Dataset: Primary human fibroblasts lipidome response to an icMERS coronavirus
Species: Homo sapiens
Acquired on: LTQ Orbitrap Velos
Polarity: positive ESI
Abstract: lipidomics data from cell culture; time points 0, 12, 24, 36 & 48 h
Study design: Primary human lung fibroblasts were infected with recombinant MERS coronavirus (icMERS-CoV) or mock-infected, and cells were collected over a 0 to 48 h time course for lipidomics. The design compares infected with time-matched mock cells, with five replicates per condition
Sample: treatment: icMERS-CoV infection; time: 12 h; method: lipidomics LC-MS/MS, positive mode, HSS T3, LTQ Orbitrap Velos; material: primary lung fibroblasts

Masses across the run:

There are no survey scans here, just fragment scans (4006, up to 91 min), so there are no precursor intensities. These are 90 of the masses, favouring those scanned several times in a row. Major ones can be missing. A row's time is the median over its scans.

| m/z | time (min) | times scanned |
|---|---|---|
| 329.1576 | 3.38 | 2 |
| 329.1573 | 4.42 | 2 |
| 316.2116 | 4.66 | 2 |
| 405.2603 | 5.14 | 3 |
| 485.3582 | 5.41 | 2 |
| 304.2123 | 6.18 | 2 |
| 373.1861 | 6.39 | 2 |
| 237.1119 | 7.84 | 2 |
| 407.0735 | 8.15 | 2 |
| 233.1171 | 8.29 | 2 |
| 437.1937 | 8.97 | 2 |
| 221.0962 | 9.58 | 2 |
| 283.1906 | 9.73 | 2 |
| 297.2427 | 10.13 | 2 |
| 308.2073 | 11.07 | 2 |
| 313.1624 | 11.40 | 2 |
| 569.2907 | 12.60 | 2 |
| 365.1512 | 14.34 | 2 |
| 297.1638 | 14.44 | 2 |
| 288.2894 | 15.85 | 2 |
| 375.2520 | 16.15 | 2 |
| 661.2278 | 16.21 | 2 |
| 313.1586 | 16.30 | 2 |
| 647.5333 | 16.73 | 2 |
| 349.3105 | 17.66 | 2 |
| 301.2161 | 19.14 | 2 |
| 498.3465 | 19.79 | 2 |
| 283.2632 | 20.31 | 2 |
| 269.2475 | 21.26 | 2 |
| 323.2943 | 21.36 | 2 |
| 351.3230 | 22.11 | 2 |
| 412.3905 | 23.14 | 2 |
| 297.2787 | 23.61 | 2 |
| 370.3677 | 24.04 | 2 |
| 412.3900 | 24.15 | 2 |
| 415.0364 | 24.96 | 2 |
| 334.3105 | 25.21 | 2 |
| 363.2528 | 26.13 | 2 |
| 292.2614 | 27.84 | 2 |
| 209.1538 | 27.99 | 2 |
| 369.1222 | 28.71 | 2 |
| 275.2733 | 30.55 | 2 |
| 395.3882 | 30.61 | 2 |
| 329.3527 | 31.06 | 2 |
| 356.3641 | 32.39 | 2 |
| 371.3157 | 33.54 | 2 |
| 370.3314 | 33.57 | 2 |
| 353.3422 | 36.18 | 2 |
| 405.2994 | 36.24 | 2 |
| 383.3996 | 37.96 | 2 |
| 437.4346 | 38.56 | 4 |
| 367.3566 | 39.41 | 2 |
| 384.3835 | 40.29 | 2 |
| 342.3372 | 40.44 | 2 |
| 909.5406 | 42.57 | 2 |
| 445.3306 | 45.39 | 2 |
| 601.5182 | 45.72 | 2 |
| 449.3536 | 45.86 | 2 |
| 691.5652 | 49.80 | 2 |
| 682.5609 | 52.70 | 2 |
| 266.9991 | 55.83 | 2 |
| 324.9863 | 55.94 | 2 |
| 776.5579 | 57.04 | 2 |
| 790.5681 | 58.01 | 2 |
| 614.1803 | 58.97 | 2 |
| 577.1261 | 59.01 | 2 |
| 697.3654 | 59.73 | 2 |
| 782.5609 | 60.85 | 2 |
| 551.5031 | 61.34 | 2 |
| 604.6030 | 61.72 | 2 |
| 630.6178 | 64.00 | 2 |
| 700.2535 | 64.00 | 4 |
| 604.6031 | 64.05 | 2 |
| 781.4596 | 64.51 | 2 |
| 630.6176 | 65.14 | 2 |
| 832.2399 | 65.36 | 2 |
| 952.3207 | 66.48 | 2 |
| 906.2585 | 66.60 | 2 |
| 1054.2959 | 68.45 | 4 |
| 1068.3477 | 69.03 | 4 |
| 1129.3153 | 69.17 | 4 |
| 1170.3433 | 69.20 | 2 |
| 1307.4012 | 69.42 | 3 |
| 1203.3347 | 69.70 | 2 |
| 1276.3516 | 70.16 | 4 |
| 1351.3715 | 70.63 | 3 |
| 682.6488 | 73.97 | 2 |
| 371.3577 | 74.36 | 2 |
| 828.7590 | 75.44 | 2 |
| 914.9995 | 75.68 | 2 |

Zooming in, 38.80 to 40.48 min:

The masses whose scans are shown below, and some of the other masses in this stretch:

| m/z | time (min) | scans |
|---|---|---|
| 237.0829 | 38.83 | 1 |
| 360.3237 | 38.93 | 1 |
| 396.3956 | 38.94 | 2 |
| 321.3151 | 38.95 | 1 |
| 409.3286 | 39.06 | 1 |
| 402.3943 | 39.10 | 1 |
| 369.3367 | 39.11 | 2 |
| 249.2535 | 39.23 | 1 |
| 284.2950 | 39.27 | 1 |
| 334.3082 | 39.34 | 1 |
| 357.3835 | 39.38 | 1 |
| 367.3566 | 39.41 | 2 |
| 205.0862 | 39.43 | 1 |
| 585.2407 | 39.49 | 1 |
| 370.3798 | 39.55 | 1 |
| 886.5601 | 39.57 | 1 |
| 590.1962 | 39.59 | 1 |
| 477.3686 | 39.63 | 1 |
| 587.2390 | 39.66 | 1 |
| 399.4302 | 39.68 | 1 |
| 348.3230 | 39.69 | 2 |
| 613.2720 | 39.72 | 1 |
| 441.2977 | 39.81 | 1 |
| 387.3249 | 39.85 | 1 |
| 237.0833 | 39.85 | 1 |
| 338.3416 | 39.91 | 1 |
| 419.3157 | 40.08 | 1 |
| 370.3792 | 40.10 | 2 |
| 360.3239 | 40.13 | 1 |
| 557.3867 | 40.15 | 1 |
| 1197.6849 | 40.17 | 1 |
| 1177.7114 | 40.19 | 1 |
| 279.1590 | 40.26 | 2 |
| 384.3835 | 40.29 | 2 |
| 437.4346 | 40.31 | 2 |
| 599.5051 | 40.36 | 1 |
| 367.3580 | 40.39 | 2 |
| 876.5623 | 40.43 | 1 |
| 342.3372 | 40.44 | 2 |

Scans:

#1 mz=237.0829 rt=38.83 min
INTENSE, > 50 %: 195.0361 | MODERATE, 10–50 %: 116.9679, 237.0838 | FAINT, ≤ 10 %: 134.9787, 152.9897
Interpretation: Likely inorganic or metal-containing ion.

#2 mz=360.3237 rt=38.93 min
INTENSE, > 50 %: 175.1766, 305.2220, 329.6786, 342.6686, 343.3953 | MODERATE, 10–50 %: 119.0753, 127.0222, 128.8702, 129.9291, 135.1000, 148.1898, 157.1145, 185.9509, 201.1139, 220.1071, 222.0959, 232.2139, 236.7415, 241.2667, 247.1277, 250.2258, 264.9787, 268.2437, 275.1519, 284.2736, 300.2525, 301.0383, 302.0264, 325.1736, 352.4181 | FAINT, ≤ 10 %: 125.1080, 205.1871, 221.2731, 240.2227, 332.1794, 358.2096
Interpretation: Composition C22H43NNaO+; not identified further. This ion alone may not settle the call.

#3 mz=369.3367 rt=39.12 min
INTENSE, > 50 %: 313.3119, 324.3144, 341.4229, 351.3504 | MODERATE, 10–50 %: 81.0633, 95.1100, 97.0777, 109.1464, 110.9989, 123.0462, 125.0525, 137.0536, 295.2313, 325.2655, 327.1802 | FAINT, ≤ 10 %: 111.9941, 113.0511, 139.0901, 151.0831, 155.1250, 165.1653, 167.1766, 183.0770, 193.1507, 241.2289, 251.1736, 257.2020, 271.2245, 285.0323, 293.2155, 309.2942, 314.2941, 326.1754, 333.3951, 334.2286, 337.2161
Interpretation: Composition C23H45O3+; not identified further. This scan alone may not settle the call. Some main peaks are unassigned, so the spectrum may be mixed.

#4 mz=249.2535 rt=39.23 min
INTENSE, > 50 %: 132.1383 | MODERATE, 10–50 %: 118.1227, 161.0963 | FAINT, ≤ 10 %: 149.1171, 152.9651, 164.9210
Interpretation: Small ions: 132.1383 C7H18NO+, 118.1227 C6H16NO+.

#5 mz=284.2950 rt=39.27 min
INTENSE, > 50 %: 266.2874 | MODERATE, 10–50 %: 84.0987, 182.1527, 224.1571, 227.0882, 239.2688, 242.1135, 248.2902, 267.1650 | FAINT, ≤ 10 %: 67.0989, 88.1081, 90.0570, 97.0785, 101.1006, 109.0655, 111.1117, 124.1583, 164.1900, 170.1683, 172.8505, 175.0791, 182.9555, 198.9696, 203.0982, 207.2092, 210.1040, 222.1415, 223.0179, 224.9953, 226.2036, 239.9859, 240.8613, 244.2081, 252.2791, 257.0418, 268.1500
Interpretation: Best ion formula, uncertain: C18H38NO+.

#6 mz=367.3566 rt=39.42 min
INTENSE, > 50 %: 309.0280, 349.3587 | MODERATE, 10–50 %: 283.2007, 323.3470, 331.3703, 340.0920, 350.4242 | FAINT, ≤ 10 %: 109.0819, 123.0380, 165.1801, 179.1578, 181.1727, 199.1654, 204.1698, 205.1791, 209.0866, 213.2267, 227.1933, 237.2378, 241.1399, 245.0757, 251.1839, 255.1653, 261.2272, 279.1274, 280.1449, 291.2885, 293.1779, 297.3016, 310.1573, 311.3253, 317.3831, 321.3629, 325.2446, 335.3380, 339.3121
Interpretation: Composition C24H47O2+; not identified further. This scan alone may not settle the call. Some main peaks are unassigned, so the spectrum may be mixed.

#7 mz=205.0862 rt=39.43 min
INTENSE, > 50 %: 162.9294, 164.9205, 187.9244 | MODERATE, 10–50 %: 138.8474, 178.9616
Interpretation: Likely inorganic or metal-containing ion.

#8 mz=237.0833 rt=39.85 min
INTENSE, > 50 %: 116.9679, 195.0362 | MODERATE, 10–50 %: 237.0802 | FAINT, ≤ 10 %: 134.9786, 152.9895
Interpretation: Likely inorganic or metal-containing ion.

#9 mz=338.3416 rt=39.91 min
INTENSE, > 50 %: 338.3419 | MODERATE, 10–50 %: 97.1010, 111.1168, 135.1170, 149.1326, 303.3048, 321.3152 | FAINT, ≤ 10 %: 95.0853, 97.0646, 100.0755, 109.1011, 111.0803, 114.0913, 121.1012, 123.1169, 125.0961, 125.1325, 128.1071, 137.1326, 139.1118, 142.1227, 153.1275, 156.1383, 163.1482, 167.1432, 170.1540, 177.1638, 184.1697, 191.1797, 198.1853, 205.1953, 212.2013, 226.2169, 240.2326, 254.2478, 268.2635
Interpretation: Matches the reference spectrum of FA 22:1 amide: C22H43NO, ion [M+H]+.
Assigned peaks:
m/z 338.3419 C22H44NO+ precursor
m/z 321.3152 C22H41O+
m/z 303.3048 C22H39+
m/z 268.2635 C17H34NO+
m/z 254.2478 C16H32NO+
m/z 240.2326 C15H30NO+
m/z 226.2169 C14H28NO+
m/z 212.2013 C13H26NO+
m/z 198.1853 C12H24NO+
m/z 184.1697 C11H22NO+
m/z 177.1638 C13H21+
m/z 170.1540 C10H20NO+
m/z 167.1432 C11H19O+
m/z 163.1482 C12H19+
m/z 156.1383 C9H18NO+
m/z 153.1275 C10H17O+
m/z 149.1326 C11H17+
m/z 142.1227 C8H16NO+
m/z 139.1118 C9H15O+
m/z 137.1326 C10H17+
m/z 135.1170 C10H15+
m/z 128.1071 C7H14NO+
m/z 125.1325 C9H17+
m/z 123.1169 C9H15+
m/z 121.1012 C9H13+
m/z 114.0913 C6H12NO+
m/z 111.1168 C8H15+
m/z 109.1011 C8H13+
m/z 97.1010 C7H13+

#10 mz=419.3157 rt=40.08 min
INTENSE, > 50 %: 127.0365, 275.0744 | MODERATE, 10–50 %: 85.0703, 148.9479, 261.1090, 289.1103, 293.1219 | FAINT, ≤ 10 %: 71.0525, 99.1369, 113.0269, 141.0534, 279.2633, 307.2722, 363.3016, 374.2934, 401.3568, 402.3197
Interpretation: Composition C26H43O4+; not identified further. This scan alone may not settle the call. Some main peaks are unassigned, so the spectrum may be mixed.

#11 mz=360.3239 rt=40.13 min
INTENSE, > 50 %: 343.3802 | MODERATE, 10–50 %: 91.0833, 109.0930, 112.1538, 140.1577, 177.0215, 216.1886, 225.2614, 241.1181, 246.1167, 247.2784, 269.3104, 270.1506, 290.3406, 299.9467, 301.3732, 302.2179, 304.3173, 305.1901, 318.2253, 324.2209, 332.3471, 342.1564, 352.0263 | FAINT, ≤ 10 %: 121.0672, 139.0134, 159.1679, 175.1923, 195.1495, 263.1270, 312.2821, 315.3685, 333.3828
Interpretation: Composition C22H43NNaO+; not identified further. This ion alone may not settle the call.

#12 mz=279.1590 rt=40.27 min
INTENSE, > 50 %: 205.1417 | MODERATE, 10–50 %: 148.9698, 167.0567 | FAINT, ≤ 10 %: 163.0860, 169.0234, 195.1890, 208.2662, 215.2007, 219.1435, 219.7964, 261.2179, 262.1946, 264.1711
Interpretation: Composition C16H23O4+; not identified further. This scan alone may not settle the call.

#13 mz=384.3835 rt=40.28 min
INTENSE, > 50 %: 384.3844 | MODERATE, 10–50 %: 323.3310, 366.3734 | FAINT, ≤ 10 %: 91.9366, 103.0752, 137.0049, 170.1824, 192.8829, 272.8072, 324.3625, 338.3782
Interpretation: C24H50NO2+; most likely C24H49NO2 as [M+H]+. No structure assigned.
Assigned peaks:
m/z 384.3844 C24H50NO2+ precursor
m/z 366.3734 C24H48NO+
m/z 338.3782 C23H48N+
m/z 324.3625 C22H46N+
m/z 323.3310 C22H43O+
m/z 103.0752 C5H11O2+
Possible structures for C24H49NO2 [M+H]+ (probability):
NAE 22:0, CCCCCCCCCCCCCCCCCCCCCC(=O)NCCO, p=29%
something else, p=71%

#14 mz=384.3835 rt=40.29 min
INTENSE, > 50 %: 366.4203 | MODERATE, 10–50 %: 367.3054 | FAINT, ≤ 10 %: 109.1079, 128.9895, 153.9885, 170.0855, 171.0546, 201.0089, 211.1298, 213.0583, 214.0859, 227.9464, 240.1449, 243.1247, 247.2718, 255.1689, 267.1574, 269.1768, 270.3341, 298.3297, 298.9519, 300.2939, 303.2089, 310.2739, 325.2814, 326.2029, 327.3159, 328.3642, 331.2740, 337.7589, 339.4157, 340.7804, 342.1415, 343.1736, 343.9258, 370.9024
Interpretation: Best ion formula, uncertain: C24H50NO2+. Some main peaks are unassigned, so the spectrum may be mixed.

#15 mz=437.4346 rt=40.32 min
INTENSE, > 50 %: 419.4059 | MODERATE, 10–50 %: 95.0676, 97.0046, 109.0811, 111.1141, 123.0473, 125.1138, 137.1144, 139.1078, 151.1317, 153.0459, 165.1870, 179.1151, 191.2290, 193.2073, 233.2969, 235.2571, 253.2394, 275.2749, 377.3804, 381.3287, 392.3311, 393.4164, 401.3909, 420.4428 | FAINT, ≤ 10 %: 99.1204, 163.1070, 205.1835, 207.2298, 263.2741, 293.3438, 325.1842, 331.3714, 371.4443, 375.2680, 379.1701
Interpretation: Composition C29H57O2+; not identified further. This scan alone may not settle the call. Some main peaks are unassigned, so the spectrum may be mixed.

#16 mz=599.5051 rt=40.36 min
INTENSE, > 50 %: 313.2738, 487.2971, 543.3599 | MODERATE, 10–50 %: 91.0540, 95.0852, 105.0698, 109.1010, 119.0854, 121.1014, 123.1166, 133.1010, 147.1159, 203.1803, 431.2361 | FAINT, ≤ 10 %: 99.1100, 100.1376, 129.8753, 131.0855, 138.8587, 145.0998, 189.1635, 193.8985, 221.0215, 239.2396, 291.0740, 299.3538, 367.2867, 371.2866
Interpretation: Best ion formula, uncertain: C39H67O4+. This scan alone may not settle the call.
Assigned peaks:
m/z 313.2738 C19H37O3+
m/z 203.1803 C15H23+
m/z 189.1635 C14H21+
m/z 147.1159 C11H15+
m/z 133.1010 C10H13+
m/z 131.0855 C10H11+
m/z 123.1166 C9H15+
m/z 121.1014 C9H13+
m/z 119.0854 C9H11+
m/z 109.1010 C8H13+
m/z 105.0698 C8H9+
m/z 95.0852 C7H11+
m/z 91.0540 C7H7+

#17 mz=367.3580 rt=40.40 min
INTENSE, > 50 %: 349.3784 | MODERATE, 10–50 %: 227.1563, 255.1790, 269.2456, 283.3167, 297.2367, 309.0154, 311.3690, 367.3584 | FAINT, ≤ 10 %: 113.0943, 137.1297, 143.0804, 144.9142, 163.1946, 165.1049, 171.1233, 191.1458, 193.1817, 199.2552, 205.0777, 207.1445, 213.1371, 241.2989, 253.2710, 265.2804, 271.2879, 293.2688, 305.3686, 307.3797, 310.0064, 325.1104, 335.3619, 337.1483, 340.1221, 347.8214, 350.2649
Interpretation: Best ion formula, uncertain: C24H47O2+. This scan alone may not settle the call. Some main peaks are unassigned, so the spectrum may be mixed.

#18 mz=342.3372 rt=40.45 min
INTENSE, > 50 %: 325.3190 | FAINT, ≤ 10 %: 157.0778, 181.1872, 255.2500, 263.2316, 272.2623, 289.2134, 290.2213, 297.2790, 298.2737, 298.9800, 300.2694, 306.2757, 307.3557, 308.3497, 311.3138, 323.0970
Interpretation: Composition C21H44NO2+; not identified further. This scan alone may not settle the call. Some main peaks are unassigned, so the spectrum may be mixed.

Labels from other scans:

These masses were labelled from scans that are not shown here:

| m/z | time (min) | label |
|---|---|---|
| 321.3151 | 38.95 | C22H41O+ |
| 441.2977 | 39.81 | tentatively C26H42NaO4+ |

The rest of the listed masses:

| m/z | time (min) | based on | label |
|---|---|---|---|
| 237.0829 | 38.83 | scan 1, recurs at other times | probably an inorganic or metal-containing ion (perhaps background, or a peak's tail) |
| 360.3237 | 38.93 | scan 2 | probably C22H43NNaO+ |
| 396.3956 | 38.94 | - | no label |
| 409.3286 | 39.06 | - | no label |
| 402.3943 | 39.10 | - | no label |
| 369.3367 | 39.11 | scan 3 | probably C23H45O3+ (the spectrum may be mixed) |
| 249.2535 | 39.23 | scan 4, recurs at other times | no label (perhaps background, or a peak's tail) |
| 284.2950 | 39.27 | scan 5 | tentatively C18H38NO+ |
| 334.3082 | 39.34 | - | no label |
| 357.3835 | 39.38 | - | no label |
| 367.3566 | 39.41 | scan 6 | probably C24H47O2+ (the spectrum may be mixed) |
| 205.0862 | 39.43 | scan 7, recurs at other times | probably an inorganic or metal-containing ion (perhaps background, or a peak's tail) |
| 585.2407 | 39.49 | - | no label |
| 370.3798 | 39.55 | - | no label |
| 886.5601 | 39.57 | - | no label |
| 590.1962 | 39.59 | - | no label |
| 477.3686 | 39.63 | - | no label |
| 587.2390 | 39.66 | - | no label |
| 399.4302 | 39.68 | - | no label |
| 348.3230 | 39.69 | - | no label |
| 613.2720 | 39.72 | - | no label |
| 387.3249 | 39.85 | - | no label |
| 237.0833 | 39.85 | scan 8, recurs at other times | probably an inorganic or metal-containing ion (perhaps background, or a peak's tail) |
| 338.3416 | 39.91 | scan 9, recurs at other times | putatively FA 22:1 amide, C22H43NO [M+H]+, usually a lab contaminant (perhaps background, or a peak's tail) |
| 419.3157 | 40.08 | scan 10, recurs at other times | probably C26H43O4+ (the spectrum may be mixed) (perhaps background, or a peak's tail) |
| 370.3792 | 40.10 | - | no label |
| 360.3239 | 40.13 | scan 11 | probably C22H43NNaO+ |
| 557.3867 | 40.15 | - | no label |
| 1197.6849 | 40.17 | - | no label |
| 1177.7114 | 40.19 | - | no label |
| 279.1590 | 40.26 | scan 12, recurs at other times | probably C16H23O4+ (perhaps background, or a peak's tail) |
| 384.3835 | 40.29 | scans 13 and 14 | probably C24H49NO2 [M+H]+ |
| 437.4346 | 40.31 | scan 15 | probably C29H57O2+ (the spectrum may be mixed) |
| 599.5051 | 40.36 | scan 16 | tentatively C39H67O4+ |
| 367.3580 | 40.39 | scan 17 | tentatively C24H47O2+ (the spectrum may be mixed) |
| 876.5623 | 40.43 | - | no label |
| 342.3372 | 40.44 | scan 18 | probably C21H44NO2+ (the spectrum may be mixed) |